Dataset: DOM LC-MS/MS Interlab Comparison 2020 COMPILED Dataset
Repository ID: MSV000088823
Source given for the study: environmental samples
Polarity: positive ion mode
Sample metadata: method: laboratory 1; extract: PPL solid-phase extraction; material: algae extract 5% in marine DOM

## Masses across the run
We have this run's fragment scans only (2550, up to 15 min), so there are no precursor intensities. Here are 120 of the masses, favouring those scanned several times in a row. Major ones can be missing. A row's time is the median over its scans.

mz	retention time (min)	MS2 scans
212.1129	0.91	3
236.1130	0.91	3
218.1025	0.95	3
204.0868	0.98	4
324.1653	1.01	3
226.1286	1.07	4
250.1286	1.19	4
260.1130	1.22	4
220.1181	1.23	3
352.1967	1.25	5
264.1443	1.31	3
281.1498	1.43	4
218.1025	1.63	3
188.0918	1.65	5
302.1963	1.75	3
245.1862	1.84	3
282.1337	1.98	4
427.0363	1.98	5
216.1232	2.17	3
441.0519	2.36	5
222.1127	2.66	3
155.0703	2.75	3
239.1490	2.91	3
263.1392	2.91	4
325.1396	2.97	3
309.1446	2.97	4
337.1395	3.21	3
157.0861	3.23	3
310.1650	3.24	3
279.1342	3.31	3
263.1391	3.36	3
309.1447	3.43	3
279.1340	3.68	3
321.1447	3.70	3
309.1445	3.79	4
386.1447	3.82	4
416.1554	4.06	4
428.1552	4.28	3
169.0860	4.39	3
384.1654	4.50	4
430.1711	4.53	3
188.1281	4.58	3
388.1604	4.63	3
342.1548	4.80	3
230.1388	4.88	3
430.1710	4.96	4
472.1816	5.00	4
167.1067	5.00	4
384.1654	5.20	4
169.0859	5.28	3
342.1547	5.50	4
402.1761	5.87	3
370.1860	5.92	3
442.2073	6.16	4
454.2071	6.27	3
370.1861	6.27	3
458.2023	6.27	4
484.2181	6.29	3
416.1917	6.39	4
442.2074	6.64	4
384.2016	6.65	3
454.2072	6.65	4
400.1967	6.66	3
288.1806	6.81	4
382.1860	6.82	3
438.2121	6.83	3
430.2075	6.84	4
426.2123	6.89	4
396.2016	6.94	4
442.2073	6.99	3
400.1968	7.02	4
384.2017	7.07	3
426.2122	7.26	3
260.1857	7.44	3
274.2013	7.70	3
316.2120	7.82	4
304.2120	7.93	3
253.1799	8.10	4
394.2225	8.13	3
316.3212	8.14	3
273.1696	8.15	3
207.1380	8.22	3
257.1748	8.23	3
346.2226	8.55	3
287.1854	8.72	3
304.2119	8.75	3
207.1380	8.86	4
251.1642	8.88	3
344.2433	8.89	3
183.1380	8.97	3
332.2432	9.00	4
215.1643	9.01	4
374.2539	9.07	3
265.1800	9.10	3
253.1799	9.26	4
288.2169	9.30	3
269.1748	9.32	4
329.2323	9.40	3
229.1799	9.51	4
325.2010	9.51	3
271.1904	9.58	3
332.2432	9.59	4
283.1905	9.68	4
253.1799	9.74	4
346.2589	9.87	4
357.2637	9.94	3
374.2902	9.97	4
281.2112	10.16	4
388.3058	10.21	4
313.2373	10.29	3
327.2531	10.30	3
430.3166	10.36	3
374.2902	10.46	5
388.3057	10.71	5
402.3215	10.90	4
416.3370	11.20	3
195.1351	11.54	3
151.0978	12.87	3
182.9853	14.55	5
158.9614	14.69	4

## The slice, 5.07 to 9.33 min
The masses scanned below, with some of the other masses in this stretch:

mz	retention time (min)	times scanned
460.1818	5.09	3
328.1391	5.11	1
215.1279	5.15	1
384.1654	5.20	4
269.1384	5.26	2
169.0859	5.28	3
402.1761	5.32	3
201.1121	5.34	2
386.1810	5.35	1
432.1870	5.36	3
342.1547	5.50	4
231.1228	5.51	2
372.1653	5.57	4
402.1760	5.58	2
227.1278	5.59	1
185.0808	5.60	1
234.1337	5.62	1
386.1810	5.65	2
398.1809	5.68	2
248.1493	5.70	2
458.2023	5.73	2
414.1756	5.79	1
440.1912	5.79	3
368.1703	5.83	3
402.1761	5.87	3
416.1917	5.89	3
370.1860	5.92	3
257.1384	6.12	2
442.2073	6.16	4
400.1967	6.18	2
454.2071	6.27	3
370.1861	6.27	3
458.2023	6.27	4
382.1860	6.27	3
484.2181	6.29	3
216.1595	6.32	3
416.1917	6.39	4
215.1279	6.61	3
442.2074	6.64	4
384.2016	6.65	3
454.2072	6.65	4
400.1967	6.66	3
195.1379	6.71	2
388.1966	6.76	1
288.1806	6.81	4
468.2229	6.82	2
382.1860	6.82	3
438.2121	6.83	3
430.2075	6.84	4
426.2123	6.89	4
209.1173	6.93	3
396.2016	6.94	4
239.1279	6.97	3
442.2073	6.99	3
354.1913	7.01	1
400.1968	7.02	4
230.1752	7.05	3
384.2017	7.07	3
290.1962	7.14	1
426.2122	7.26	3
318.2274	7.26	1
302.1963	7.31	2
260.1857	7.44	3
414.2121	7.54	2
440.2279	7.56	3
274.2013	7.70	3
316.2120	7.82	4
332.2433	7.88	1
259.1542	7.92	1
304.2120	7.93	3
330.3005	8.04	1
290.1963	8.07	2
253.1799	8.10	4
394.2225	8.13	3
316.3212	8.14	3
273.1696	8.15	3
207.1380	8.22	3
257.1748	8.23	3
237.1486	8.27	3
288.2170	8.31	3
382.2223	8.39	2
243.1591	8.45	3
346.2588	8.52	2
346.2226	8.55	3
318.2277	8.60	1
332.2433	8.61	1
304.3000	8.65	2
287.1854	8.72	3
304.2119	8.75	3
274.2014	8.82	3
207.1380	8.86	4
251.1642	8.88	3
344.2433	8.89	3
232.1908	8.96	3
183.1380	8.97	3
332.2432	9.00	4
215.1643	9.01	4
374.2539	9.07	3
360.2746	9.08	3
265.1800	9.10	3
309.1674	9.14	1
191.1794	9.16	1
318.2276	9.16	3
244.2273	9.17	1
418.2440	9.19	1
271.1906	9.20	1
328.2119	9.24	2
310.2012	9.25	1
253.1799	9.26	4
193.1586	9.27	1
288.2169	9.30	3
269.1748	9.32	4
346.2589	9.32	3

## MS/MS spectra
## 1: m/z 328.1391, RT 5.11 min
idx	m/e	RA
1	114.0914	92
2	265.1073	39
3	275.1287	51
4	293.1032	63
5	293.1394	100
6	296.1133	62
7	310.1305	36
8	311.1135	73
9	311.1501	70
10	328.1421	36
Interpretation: Composition C15H22NO7+; not identified further.
Annotated peaks:
- m/z 328.1421 C15H22NO7+ (precursor)
- m/z 311.1135 C15H19O7+ loss of NH3
- m/z 296.1133 C14H18NO6+ loss of CH4O
- m/z 265.1073 C14H17O5+ loss of CH5NO2
- m/z 114.0914 C6H12NO+

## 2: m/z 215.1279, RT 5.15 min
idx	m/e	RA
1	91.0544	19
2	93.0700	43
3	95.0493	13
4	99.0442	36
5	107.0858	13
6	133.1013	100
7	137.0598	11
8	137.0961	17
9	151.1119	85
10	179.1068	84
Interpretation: A weak lead: FA 11:2;O2, C11H18O4, [M+H]+.
Annotated peaks:
- m/z 179.1068 C11H15O2+ loss of 2 H2O
- m/z 151.1119 C10H15O+ loss of CH2O2 + H2O
- m/z 137.0961 C9H13O+ loss of C2H6O3
- m/z 137.0598 C8H9O2+
- m/z 133.1013 C10H13+
- m/z 107.0858 C8H11+ loss of C3H8O4
- m/z 99.0442 C5H7O2+ loss of C6H12O2
- m/z 95.0493 C6H7O+ loss of C5H12O3
- m/z 93.0700 C7H9+ loss of C4H10O4
- m/z 91.0544 C7H7+

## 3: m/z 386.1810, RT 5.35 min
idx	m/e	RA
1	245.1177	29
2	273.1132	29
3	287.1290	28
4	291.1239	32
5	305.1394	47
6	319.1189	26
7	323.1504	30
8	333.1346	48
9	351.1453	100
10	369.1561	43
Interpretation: Ion C18H28NO8+, likely [M+NH4]+ of C18H24O8; structure open.
Annotated peaks:
- m/z 333.1346 C18H21O6+ loss of 2 H2O + NH3
- m/z 319.1189 C17H19O6+
- m/z 305.1394 C17H21O5+
- m/z 291.1239 C16H19O5+
- m/z 287.1290 C17H19O4+
- m/z 273.1132 C16H17O4+
- m/z 245.1177 C15H17O3+

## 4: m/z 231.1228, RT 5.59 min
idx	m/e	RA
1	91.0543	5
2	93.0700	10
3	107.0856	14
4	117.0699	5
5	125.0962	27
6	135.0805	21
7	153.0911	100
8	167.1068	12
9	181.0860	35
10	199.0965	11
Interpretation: Ion C11H19O5+, likely [M+H]+ of C11H18O5; structure open.
Annotated peaks:
- m/z 199.0965 C10H15O4+ loss of CH4O
- m/z 181.0860 C10H13O3+
- m/z 167.1068 C10H15O2+ loss of CH2O2 + H2O
- m/z 153.0911 C9H13O2+ loss of C2H6O3
- m/z 135.0805 C9H11O+
- m/z 125.0962 C8H13O+ loss of C3H6O4
- m/z 117.0699 C9H9+
- m/z 107.0856 C8H11+ loss of C3H8O5
- m/z 93.0700 C7H9+ loss of C4H10O5
- m/z 91.0543 C7H7+

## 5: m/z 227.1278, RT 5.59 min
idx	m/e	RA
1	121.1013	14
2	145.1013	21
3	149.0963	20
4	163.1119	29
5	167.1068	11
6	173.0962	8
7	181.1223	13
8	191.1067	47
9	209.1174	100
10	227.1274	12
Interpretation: Composition C12H19O4+; not identified further.
Annotated peaks:
- m/z 227.1274 C12H19O4+ (precursor)
- m/z 209.1174 C12H17O3+ loss of H2O
- m/z 191.1067 C12H15O2+ loss of 2 H2O
- m/z 181.1223 C11H17O2+ loss of CH2O2
- m/z 173.0962 C12H13O+ loss of 3 H2O
- m/z 167.1068 C10H15O2+ loss of C2H4O2
- m/z 163.1119 C11H15O+ loss of CH2O2 + H2O
- m/z 149.0963 C10H13O+ loss of C2H6O3
- m/z 145.1013 C11H13+
- m/z 121.1013 C9H13+ loss of C3H6O4

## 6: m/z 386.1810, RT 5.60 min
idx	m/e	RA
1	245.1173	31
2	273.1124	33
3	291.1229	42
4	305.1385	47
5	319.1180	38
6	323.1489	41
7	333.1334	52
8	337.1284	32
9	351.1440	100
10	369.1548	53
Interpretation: Ion C18H28NO8+, likely [M+NH4]+ of C18H24O8; structure open.
Annotated peaks:
- m/z 369.1548 C18H25O8+ loss of NH3
- m/z 351.1440 C18H23O7+ loss of H2O + NH3
- m/z 337.1284 C17H21O7+
- m/z 333.1334 C18H21O6+ loss of 2 H2O + NH3
- m/z 323.1489 C17H23O6+ loss of CH5NO2
- m/z 319.1180 C17H19O6+
- m/z 305.1385 C17H21O5+
- m/z 291.1229 C16H19O5+
- m/z 273.1124 C16H17O4+
- m/z 245.1173 C15H17O3+

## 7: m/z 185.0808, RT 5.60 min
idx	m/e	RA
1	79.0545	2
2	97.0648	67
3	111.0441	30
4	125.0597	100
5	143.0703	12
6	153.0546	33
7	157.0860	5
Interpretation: Composition C9H13O4+; not identified further.
Annotated peaks:
- m/z 157.0860 C8H13O3+ loss of CO
- m/z 153.0546 C8H9O3+ loss of CH4O
- m/z 143.0703 C7H11O3+ loss of C2H2O
- m/z 125.0597 C7H9O2+ loss of C2H4O2
- m/z 111.0441 C6H7O2+ loss of C3H6O2
- m/z 97.0648 C6H9O+ loss of C3H4O3

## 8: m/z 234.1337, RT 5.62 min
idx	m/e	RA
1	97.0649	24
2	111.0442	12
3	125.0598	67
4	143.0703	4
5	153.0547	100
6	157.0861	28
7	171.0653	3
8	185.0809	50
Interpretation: Ion C10H20NO5+, likely [M+NH4]+ of C10H16O5; structure open.
Annotated peaks:
- m/z 185.0809 C9H13O4+
- m/z 157.0861 C8H13O3+ loss of C2H7NO2
- m/z 153.0547 C8H9O3+
- m/z 125.0598 C7H9O2+
- m/z 111.0442 C6H7O2+
- m/z 97.0649 C6H9O+ loss of C4H11NO4
Possible structures for C10H16O5 [M+NH4]+ (probability):
- dimethyl 3-acetylhexanedioate, COC(=O)CCC(CC(=O)OC)C(C)=O: 7%
- dimethyl 4-oxooctanedioate, COC(=O)CCCC(=O)CCC(=O)OC: 4%
- other: 89%

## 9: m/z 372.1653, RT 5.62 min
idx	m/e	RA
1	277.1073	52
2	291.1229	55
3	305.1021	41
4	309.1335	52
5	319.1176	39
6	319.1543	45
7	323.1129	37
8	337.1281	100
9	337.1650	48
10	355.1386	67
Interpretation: Composition C17H26NO8+; not identified further.
Annotated peaks:
- m/z 355.1386 C17H23O8+ loss of NH3
- m/z 337.1281 C17H21O7+ loss of H2O + NH3
- m/z 323.1129 C16H19O7+
- m/z 319.1176 C17H19O6+ loss of 2 H2O + NH3
- m/z 309.1335 C16H21O6+ loss of CH5NO2
- m/z 305.1021 C16H17O6+
- m/z 291.1229 C16H19O5+
- m/z 277.1073 C15H17O5+

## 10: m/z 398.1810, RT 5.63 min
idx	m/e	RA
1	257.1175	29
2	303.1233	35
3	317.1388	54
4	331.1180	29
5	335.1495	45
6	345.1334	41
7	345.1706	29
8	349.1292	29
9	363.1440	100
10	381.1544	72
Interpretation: Ion C19H28NO8+, likely [M+NH4]+ of C19H24O8; structure open.
Annotated peaks:
- m/z 381.1544 C19H25O8+ loss of NH3
- m/z 363.1440 C19H23O7+ loss of H2O + NH3
- m/z 349.1292 C18H21O7+
- m/z 345.1334 C19H21O6+ loss of 2 H2O + NH3
- m/z 335.1495 C18H23O6+ loss of CH5NO2
- m/z 331.1180 C18H19O6+
- m/z 317.1388 C18H21O5+
- m/z 303.1233 C17H19O5+
- m/z 257.1175 C16H17O3+

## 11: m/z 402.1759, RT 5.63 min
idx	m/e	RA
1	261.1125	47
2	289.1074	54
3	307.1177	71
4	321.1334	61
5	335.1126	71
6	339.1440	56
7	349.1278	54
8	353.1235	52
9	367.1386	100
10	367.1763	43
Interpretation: Ion C18H28NO9+, likely [M+NH4]+ of C18H24O9; structure open.
Annotated peaks:
- m/z 367.1386 C18H23O8+ loss of H2O + NH3
- m/z 353.1235 C17H21O8+
- m/z 349.1278 C18H21O7+ loss of 2 H2O + NH3
- m/z 339.1440 C17H23O7+ loss of CH5NO2
- m/z 335.1126 C17H19O7+
- m/z 321.1334 C17H21O6+
- m/z 307.1177 C16H19O6+
- m/z 289.1074 C16H17O5+
- m/z 261.1125 C15H17O4+

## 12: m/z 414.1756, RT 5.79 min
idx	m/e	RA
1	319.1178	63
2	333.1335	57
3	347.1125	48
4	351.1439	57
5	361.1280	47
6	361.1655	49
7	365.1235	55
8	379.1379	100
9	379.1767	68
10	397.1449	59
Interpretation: Ion C19H28NO9+, likely [M+NH4]+ of C19H24O9; structure open.
Annotated peaks:
- m/z 365.1235 C18H21O8+
- m/z 361.1280 C19H21O7+ loss of 2 H2O + NH3
- m/z 351.1439 C18H23O7+ loss of CH5NO2
- m/z 347.1125 C18H19O7+
- m/z 333.1335 C18H21O6+
- m/z 319.1178 C17H19O6+

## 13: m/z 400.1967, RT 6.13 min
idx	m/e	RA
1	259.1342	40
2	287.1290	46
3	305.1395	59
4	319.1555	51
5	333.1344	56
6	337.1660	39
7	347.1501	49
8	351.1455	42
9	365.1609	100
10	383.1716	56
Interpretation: Ion C19H30NO8+, likely [M+NH4]+ of C19H26O8; structure open.

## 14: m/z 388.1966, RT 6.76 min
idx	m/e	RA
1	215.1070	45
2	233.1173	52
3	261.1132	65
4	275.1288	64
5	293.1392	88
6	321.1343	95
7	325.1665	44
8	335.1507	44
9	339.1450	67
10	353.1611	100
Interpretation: Ion C18H30NO8+, likely [M+NH4]+ of C18H26O8; structure open.
Annotated peaks:
- m/z 339.1450 C17H23O7+
- m/z 321.1343 C17H21O6+
- m/z 293.1392 C16H21O5+
- m/z 275.1288 C16H19O4+
- m/z 261.1132 C15H17O4+

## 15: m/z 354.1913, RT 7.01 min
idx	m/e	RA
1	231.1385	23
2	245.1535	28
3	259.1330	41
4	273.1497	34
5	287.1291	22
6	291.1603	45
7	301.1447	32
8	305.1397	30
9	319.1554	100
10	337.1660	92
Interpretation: Ion C18H28NO6+, likely [M+NH4]+ of C18H24O6; structure open.

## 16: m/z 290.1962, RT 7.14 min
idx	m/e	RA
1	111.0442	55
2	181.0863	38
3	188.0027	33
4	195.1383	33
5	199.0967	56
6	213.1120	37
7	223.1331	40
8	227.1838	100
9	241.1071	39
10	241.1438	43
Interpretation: Ion C14H28NO5+, likely [M+NH4]+ of C14H24O5; structure open.
Annotated peaks:
- m/z 241.1438 C13H21O4+
- m/z 223.1331 C13H19O3+
- m/z 213.1120 C11H17O4+
- m/z 195.1383 C12H19O2+
- m/z 111.0442 C6H7O2+

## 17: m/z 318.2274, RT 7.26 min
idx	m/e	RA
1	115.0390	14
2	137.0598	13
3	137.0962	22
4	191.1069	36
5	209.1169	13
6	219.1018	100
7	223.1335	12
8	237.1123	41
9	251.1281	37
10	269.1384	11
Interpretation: Tentative composition C16H32NO5+. This spectrum alone may not be enough to confirm it. Some main peaks are unassigned, so the spectrum may be mixed.

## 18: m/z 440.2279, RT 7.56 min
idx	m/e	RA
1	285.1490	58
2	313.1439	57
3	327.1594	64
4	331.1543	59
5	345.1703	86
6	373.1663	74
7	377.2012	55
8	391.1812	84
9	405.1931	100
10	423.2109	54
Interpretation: Ion C22H34NO8+, likely [M+NH4]+ of C22H30O8; structure open.

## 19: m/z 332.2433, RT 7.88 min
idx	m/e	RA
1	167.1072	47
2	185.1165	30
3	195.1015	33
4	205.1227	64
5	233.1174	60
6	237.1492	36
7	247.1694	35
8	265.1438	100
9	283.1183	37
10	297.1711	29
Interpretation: Tentative composition C17H34NO5+. This spectrum alone may not be enough to confirm it.
Annotated peaks:
- m/z 247.1694 C16H23O2+
- m/z 237.1492 C14H21O3+
- m/z 185.1165 C10H17O3+ loss of C7H17NO2
- m/z 167.1072 C10H15O2+

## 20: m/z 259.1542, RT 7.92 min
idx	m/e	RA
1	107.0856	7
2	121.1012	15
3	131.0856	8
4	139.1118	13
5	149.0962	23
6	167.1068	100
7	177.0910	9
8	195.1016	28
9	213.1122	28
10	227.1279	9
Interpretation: [M+H]+ of C13H22O5; a weak lead is dimethyl 4-oxoundecanedioate, COC(=O)CCCCCCC(=O)CCC(=O)OC or something close to it.
Annotated peaks:
- m/z 227.1279 C12H19O4+ loss of CH4O
- m/z 213.1122 C11H17O4+ loss of C2H6O
- m/z 195.1016 C11H15O3+
- m/z 177.0910 C11H13O2+
- m/z 167.1068 C10H15O2+ loss of C3H8O3
- m/z 149.0962 C10H13O+
- m/z 139.1118 C9H15O+ loss of C4H8O4
- m/z 131.0856 C10H11+
- m/z 121.1012 C9H13+ loss of C4H10O5
- m/z 107.0856 C8H11+ loss of C5H12O5
Possible structures for C13H22O5 [M+H]+ (probability):
- dimethyl 4-oxoundecanedioate, COC(=O)CCCCCCC(=O)CCC(=O)OC: 14%
- other: 86%

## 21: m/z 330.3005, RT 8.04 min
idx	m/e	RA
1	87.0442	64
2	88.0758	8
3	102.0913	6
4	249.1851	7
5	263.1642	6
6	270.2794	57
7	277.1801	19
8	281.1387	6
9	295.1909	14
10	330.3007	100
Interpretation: Tentative composition C19H40NO3+.
Annotated peaks:
- m/z 330.3007 C19H40NO3+ (precursor)
- m/z 270.2794 C17H36NO+ loss of C2H4O2
- m/z 102.0913 C5H12NO+
- m/z 88.0758 C4H10NO+
- m/z 87.0442 C4H7O2+

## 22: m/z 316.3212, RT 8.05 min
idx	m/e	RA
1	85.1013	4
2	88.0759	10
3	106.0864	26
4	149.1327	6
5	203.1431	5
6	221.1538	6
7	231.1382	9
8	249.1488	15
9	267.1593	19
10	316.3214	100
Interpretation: Composition C19H42NO2+; not identified further.

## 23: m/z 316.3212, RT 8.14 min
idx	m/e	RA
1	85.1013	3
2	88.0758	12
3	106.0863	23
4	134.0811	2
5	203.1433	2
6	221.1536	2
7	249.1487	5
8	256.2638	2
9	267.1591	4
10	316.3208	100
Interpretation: Tentative composition C19H42NO2+. This scan alone may not settle the call.
Annotated peaks:
- m/z 316.3208 C19H42NO2+ (precursor)
- m/z 256.2638 C16H34NO+ loss of C3H8O
- m/z 85.1013 C6H13+

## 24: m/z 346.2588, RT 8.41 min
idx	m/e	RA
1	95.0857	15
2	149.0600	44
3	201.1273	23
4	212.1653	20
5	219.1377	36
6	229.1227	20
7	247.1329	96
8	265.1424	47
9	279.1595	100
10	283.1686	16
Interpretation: Tentative composition C18H36NO5+. Some main peaks are unassigned, so the spectrum may be mixed.

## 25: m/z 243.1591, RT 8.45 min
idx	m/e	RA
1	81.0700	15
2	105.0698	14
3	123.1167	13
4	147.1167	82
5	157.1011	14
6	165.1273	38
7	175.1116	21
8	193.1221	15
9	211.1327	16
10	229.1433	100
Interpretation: A weak lead: FA 12:2;O2 methyl ester, C13H22O4, [M+H]+.
Annotated peaks:
- m/z 229.1433 C12H21O4+ loss of CH2
- m/z 211.1327 C12H19O3+ loss of CH4O
- m/z 193.1221 C12H17O2+
- m/z 175.1116 C12H15O+
- m/z 165.1273 C11H17O+ loss of C2H6O3
- m/z 157.1011 C12H13+
- m/z 147.1167 C11H15+
- m/z 123.1167 C9H15+ loss of C4H8O4
- m/z 105.0698 C8H9+
- m/z 81.0700 C6H9+ loss of C7H14O4

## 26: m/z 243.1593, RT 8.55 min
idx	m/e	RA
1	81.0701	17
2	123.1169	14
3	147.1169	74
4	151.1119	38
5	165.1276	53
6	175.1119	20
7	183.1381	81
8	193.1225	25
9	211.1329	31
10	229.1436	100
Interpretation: A weak lead: FA 12:2;O2 methyl ester, C13H22O4, [M+H]+.
Annotated peaks:
- m/z 229.1436 C12H21O4+ loss of CH2
- m/z 211.1329 C12H19O3+ loss of CH4O
- m/z 193.1225 C12H17O2+
- m/z 183.1381 C11H19O2+ loss of C2H4O2
- m/z 175.1119 C12H15O+
- m/z 165.1276 C11H17O+ loss of C2H6O3
- m/z 151.1119 C10H15O+ loss of C3H8O3
- m/z 147.1169 C11H15+
- m/z 123.1169 C9H15+ loss of C4H8O4
- m/z 81.0701 C6H9+ loss of C7H14O4

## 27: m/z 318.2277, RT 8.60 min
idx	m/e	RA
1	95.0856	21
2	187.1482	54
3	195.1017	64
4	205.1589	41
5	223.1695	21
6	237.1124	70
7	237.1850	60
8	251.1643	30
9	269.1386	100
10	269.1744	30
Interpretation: Ion C16H32NO5+, likely [M+NH4]+ of C16H28O5; structure open.
Annotated peaks:
- m/z 269.1744 C15H25O4+
- m/z 251.1643 C15H23O3+
- m/z 237.1850 C15H25O2+
- m/z 223.1695 C14H23O2+
- m/z 205.1589 C14H21O+
- m/z 187.1482 C14H19+
- m/z 95.0856 C7H11+

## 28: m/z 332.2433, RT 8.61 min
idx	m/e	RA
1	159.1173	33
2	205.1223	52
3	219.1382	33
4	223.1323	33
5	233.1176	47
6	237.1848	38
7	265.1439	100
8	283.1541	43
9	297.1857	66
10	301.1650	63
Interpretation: Tentative composition C17H34NO5+.
Annotated peaks:
- m/z 237.1848 C15H25O2+
- m/z 219.1382 C14H19O2+
- m/z 159.1173 C12H15+

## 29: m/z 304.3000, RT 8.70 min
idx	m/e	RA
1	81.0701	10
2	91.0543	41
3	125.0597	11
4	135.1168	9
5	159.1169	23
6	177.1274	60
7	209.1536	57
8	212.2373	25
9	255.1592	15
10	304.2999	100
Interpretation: Composition C21H38N+; not identified further.

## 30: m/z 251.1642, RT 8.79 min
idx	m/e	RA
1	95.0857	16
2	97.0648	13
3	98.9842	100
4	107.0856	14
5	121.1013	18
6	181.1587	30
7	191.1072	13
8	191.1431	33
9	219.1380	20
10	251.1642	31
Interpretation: Ion C15H23O3+, likely [M+H]+ of C15H22O3; structure open.
Annotated peaks:
- m/z 251.1642 C15H23O3+ (precursor)
- m/z 219.1380 C14H19O2+ loss of CH4O
- m/z 191.1431 C13H19O+ loss of C2H4O2
- m/z 191.1072 C12H15O2+ loss of C3H8O
- m/z 181.1587 C12H21O+ loss of C3H2O2
- m/z 121.1013 C9H13+ loss of C6H10O3
- m/z 107.0856 C8H11+ loss of C7H12O3
- m/z 97.0648 C6H9O+ loss of C9H14O2
- m/z 95.0857 C7H11+ loss of C8H12O3

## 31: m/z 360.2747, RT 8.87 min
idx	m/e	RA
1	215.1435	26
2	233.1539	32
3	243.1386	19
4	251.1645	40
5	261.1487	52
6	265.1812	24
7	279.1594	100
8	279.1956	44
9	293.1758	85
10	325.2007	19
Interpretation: Ion C19H38NO5+, likely [M+NH4]+ of C19H34O5; structure open. Some main peaks are unassigned, so the spectrum may be mixed.

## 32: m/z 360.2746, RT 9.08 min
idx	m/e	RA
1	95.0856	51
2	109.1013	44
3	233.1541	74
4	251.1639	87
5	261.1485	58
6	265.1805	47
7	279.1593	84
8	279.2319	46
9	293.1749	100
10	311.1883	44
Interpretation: Ion C19H38NO5+, likely [M+NH4]+ of C19H34O5; structure open.
Annotated peaks:
- m/z 279.2319 C18H31O2+
- m/z 265.1805 C16H25O3+
- m/z 109.1013 C8H13+
- m/z 95.0856 C7H11+

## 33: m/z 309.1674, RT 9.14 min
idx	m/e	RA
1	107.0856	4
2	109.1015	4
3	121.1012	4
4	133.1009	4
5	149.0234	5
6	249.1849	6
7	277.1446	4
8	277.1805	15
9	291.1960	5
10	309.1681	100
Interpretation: Ion C15H26NaO5+, likely [M+Na]+ of C15H26O5; structure open. This ion alone may not settle the call.
Annotated peaks:
- m/z 309.1681 C15H26NaO5+ (precursor)
- m/z 133.1009 C10H13+
- m/z 121.1012 C9H13+ loss of C6H13NaO5
- m/z 109.1015 C8H13+
- m/z 107.0856 C8H11+

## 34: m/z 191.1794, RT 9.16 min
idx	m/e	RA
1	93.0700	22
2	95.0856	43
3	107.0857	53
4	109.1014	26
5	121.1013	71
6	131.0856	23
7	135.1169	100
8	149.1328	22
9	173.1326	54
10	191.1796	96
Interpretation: Composition C14H23+; not identified further.
Annotated peaks:
- m/z 191.1796 C14H23+ (precursor)
- m/z 149.1328 C11H17+ loss of C3H6
- m/z 135.1169 C10H15+ loss of C4H8
- m/z 121.1013 C9H13+ loss of C5H10
- m/z 109.1014 C8H13+ loss of C6H10
- m/z 107.0857 C8H11+ loss of C6H12
- m/z 95.0856 C7H11+ loss of C7H12
- m/z 93.0700 C7H9+ loss of C7H14

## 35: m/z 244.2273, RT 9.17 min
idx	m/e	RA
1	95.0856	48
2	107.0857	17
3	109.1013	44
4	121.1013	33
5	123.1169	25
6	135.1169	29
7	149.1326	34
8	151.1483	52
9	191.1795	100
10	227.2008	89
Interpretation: Composition C14H30NO2+; not identified further.
Annotated peaks:
- m/z 227.2008 C14H27O2+ loss of NH3
- m/z 191.1795 C14H23+ loss of 2 H2O + NH3
- m/z 151.1483 C11H19+
- m/z 149.1326 C11H17+
- m/z 123.1169 C9H15+
- m/z 121.1013 C9H13+
- m/z 109.1013 C8H13+
- m/z 107.0857 C8H11+
- m/z 95.0856 C7H11+

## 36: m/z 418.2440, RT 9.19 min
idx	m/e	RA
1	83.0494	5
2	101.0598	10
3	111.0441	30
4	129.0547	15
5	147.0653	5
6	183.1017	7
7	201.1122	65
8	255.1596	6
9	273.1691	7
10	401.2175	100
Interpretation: Composition C20H36NO8+; not identified further. Likely class: Carboxylic acids and derivatives.
Annotated peaks:
- m/z 401.2175 C20H33O8+ loss of NH3
- m/z 273.1691 C14H25O5+ loss of C6H11NO3
- m/z 255.1596 C14H23O4+ loss of C6H13NO4
- m/z 201.1122 C10H17O4+
- m/z 183.1017 C10H15O3+
- m/z 147.0653 C6H11O4+
- m/z 129.0547 C6H9O3+
- m/z 111.0441 C6H7O2+
- m/z 101.0598 C5H9O2+
- m/z 83.0494 C5H7O+

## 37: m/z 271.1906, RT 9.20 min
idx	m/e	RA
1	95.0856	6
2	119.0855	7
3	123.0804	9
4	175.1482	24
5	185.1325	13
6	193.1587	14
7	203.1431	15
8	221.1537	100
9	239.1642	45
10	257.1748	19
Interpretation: A weak lead: FA 14:2;O2 methyl ester, C15H26O4, [M+H]+.
Annotated peaks:
- m/z 257.1748 C14H25O4+ loss of CH2
- m/z 239.1642 C14H23O3+ loss of CH4O
- m/z 221.1537 C14H21O2+
- m/z 203.1431 C14H19O+
- m/z 193.1587 C13H21O+ loss of C2H6O3
- m/z 185.1325 C14H17+
- m/z 175.1482 C13H19+
- m/z 123.0804 C8H11O+ loss of C7H16O3
- m/z 119.0855 C9H11+
- m/z 95.0856 C7H11+ loss of C8H16O4

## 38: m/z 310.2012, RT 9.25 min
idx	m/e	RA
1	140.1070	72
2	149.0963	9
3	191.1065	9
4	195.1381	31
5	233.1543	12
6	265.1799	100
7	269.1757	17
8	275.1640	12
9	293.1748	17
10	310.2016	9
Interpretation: Composition C17H28NO4+; not identified further.
Annotated peaks:
- m/z 310.2016 C17H28NO4+ (precursor)
- m/z 293.1748 C17H25O4+ loss of NH3
- m/z 275.1640 C17H23O3+ loss of H2O + NH3
- m/z 269.1757 C15H25O4+ loss of C2H3N
- m/z 265.1799 C16H25O3+ loss of CH3NO
- m/z 233.1543 C15H21O2+ loss of C2H7NO2
- m/z 195.1381 C12H19O2+ loss of C5H9NO2
- m/z 191.1065 C12H15O2+ loss of C5H13NO2
- m/z 149.0963 C10H13O+ loss of C7H15NO3

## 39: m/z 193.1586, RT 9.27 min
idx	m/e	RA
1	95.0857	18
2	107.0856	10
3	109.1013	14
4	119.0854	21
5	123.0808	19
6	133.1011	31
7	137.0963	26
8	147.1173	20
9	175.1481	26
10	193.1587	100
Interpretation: Composition C13H21O+; not identified further.
Annotated peaks:
- m/z 193.1587 C13H21O+ (precursor)
- m/z 175.1481 C13H19+ loss of H2O
- m/z 147.1173 C11H15+ loss of C2H6O
- m/z 137.0963 C9H13O+ loss of C4H8
- m/z 133.1011 C10H13+ loss of C3H8O
- m/z 123.0808 C8H11O+ loss of C5H10
- m/z 119.0854 C9H11+ loss of C4H10O
- m/z 109.1013 C8H13+ loss of C5H8O
- m/z 107.0856 C8H11+ loss of C5H10O
- m/z 95.0857 C7H11+ loss of C6H10O

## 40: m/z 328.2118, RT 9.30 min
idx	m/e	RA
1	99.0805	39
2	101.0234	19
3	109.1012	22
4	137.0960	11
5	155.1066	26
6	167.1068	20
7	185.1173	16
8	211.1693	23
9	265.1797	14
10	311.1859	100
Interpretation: Ion C17H30NO5+, likely [M+NH4]+ of C17H26O5; structure open.
Annotated peaks:
- m/z 311.1859 C17H27O5+ loss of NH3
- m/z 265.1797 C16H25O3+ loss of CH5NO2
- m/z 211.1693 C13H23O2+ loss of C4H7NO3
- m/z 185.1173 C10H17O3+ loss of C7H13NO2
- m/z 167.1068 C10H15O2+ loss of C7H15NO3
- m/z 155.1066 C9H15O2+ loss of C8H15NO3
- m/z 137.0960 C9H13O+ loss of C8H17NO4
- m/z 109.1012 C8H13+
- m/z 101.0234 C4H5O3+
- m/z 99.0805 C6H11O+

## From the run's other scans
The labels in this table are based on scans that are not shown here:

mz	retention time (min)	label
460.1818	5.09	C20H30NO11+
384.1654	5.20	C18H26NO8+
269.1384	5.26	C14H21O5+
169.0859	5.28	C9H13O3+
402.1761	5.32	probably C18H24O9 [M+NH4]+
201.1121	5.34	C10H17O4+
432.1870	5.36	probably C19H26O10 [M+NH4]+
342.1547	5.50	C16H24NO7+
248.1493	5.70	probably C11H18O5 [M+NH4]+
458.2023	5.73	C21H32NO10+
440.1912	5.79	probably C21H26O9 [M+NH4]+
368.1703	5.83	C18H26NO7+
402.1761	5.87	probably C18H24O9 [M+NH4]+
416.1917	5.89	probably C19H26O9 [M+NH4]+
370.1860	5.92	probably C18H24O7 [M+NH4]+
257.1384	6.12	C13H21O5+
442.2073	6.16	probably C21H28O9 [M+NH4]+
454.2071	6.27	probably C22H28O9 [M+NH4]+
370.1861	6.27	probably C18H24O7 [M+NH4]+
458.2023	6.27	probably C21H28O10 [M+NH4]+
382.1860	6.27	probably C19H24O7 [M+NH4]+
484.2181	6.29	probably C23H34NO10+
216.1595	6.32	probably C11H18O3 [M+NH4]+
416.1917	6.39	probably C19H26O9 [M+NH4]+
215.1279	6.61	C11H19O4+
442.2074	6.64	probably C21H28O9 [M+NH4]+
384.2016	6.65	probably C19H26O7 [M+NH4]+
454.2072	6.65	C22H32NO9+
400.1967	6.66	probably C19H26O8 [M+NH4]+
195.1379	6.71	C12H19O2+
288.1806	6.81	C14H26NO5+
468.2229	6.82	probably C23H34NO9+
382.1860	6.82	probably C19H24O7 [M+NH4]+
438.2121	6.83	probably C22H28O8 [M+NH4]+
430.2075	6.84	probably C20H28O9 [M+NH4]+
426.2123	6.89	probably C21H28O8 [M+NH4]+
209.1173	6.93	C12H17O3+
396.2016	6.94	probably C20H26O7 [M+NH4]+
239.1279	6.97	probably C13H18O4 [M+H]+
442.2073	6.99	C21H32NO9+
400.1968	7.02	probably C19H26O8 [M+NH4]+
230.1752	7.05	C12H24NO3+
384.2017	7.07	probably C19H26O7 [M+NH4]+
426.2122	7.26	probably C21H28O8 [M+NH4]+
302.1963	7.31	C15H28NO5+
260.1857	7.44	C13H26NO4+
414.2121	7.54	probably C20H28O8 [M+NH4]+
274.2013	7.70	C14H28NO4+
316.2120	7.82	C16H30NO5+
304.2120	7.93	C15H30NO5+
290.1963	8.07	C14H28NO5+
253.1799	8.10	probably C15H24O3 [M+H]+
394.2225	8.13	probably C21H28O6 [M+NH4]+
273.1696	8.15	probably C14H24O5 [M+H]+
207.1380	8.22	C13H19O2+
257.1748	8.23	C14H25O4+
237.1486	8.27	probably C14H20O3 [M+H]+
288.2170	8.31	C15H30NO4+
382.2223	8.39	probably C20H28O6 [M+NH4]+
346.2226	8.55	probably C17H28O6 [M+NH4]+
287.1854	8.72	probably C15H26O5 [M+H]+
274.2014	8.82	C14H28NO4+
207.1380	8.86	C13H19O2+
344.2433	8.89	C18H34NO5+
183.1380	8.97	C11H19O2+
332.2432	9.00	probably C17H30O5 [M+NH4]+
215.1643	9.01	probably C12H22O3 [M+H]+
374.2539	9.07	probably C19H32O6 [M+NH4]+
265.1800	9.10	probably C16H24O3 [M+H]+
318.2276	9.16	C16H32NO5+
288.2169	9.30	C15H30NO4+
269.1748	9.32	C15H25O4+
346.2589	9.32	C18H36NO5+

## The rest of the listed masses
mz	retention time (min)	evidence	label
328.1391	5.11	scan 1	C15H22NO7+
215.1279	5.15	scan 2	tentatively FA 11:2;O2, C11H18O4 [M+H]+
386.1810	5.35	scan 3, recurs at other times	probably C18H24O8 [M+NH4]+ (perhaps background, or a peak's tail)
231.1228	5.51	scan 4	probably C11H18O5 [M+H]+
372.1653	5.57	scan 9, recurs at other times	C17H26NO8+ (perhaps background, or a peak's tail)
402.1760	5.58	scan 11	probably C18H24O9 [M+NH4]+
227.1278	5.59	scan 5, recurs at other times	C12H19O4+ (perhaps background, or a peak's tail)
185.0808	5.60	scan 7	C9H13O4+
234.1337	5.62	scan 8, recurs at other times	probably C10H16O5 [M+NH4]+ (perhaps background, or a peak's tail)
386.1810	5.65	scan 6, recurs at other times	probably C18H24O8 [M+NH4]+ (perhaps background, or a peak's tail)
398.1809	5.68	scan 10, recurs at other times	probably C19H24O8 [M+NH4]+ (perhaps background, or a peak's tail)
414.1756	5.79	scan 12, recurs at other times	probably C19H24O9 [M+NH4]+ (perhaps background, or a peak's tail)
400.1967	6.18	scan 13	probably C19H26O8 [M+NH4]+
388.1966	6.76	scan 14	probably C18H26O8 [M+NH4]+
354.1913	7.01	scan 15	probably C18H24O6 [M+NH4]+
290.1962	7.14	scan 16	probably C14H24O5 [M+NH4]+
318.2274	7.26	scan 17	tentatively C16H32NO5+ (the spectrum may be mixed)
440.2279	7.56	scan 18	probably C22H30O8 [M+NH4]+
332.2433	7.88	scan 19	tentatively C17H34NO5+
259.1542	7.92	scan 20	tentatively dimethyl 4-oxoundecanedioate or an isomer, C13H22O5 [M+H]+
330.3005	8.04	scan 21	tentatively C19H40NO3+
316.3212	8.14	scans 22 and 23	probably C19H42NO2+
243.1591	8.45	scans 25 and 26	tentatively FA 12:2;O2 methyl ester, C13H22O4 [M+H]+
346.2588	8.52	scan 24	tentatively C18H36NO5+ (the spectrum may be mixed)
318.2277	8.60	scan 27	probably C16H28O5 [M+NH4]+
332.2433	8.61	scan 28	tentatively C17H34NO5+
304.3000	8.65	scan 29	probably C21H38N+
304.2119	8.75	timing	probably [M+NH4]+ of the molecule that gives 287.1854 (C15H26O5)
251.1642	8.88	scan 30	probably C15H22O3 [M+H]+
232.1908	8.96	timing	probably [M+NH4]+ of the molecule that gives 215.1643 (C12H22O3)
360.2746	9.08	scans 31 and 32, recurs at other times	probably C19H34O5 [M+NH4]+ (the spectrum may be mixed) (perhaps background, or a peak's tail)
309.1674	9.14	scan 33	probably C15H26O5 [M+Na]+
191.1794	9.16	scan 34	C14H23+
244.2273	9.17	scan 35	C14H30NO2+
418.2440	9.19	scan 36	C20H36NO8+
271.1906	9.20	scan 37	tentatively FA 14:2;O2 methyl ester, C15H26O4 [M+H]+
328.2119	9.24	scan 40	probably C17H26O5 [M+NH4]+
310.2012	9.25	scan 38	C17H28NO4+
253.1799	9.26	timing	probably [M+H-H2O]+ of the molecule that gives 271.1906 (tentatively FA 14:2;O2 methyl ester)
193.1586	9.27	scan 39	C13H21O+

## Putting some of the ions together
- At 8.72 min, 2 masses probably come from one molecule, C15H26O5: 287.1854 [M+H]+ and 304.2119 [M+NH4]+.
- At 9.01 min, 2 masses probably come from one molecule, C12H22O3: 215.1643 [M+H]+ and 232.1908 [M+NH4]+.
- At 9.20 min, 2 masses probably come from one molecule, tentatively FA 14:2;O2 methyl ester (C15H26O4): 271.1906 [M+H]+ and 253.1799 [M+H-H2O]+.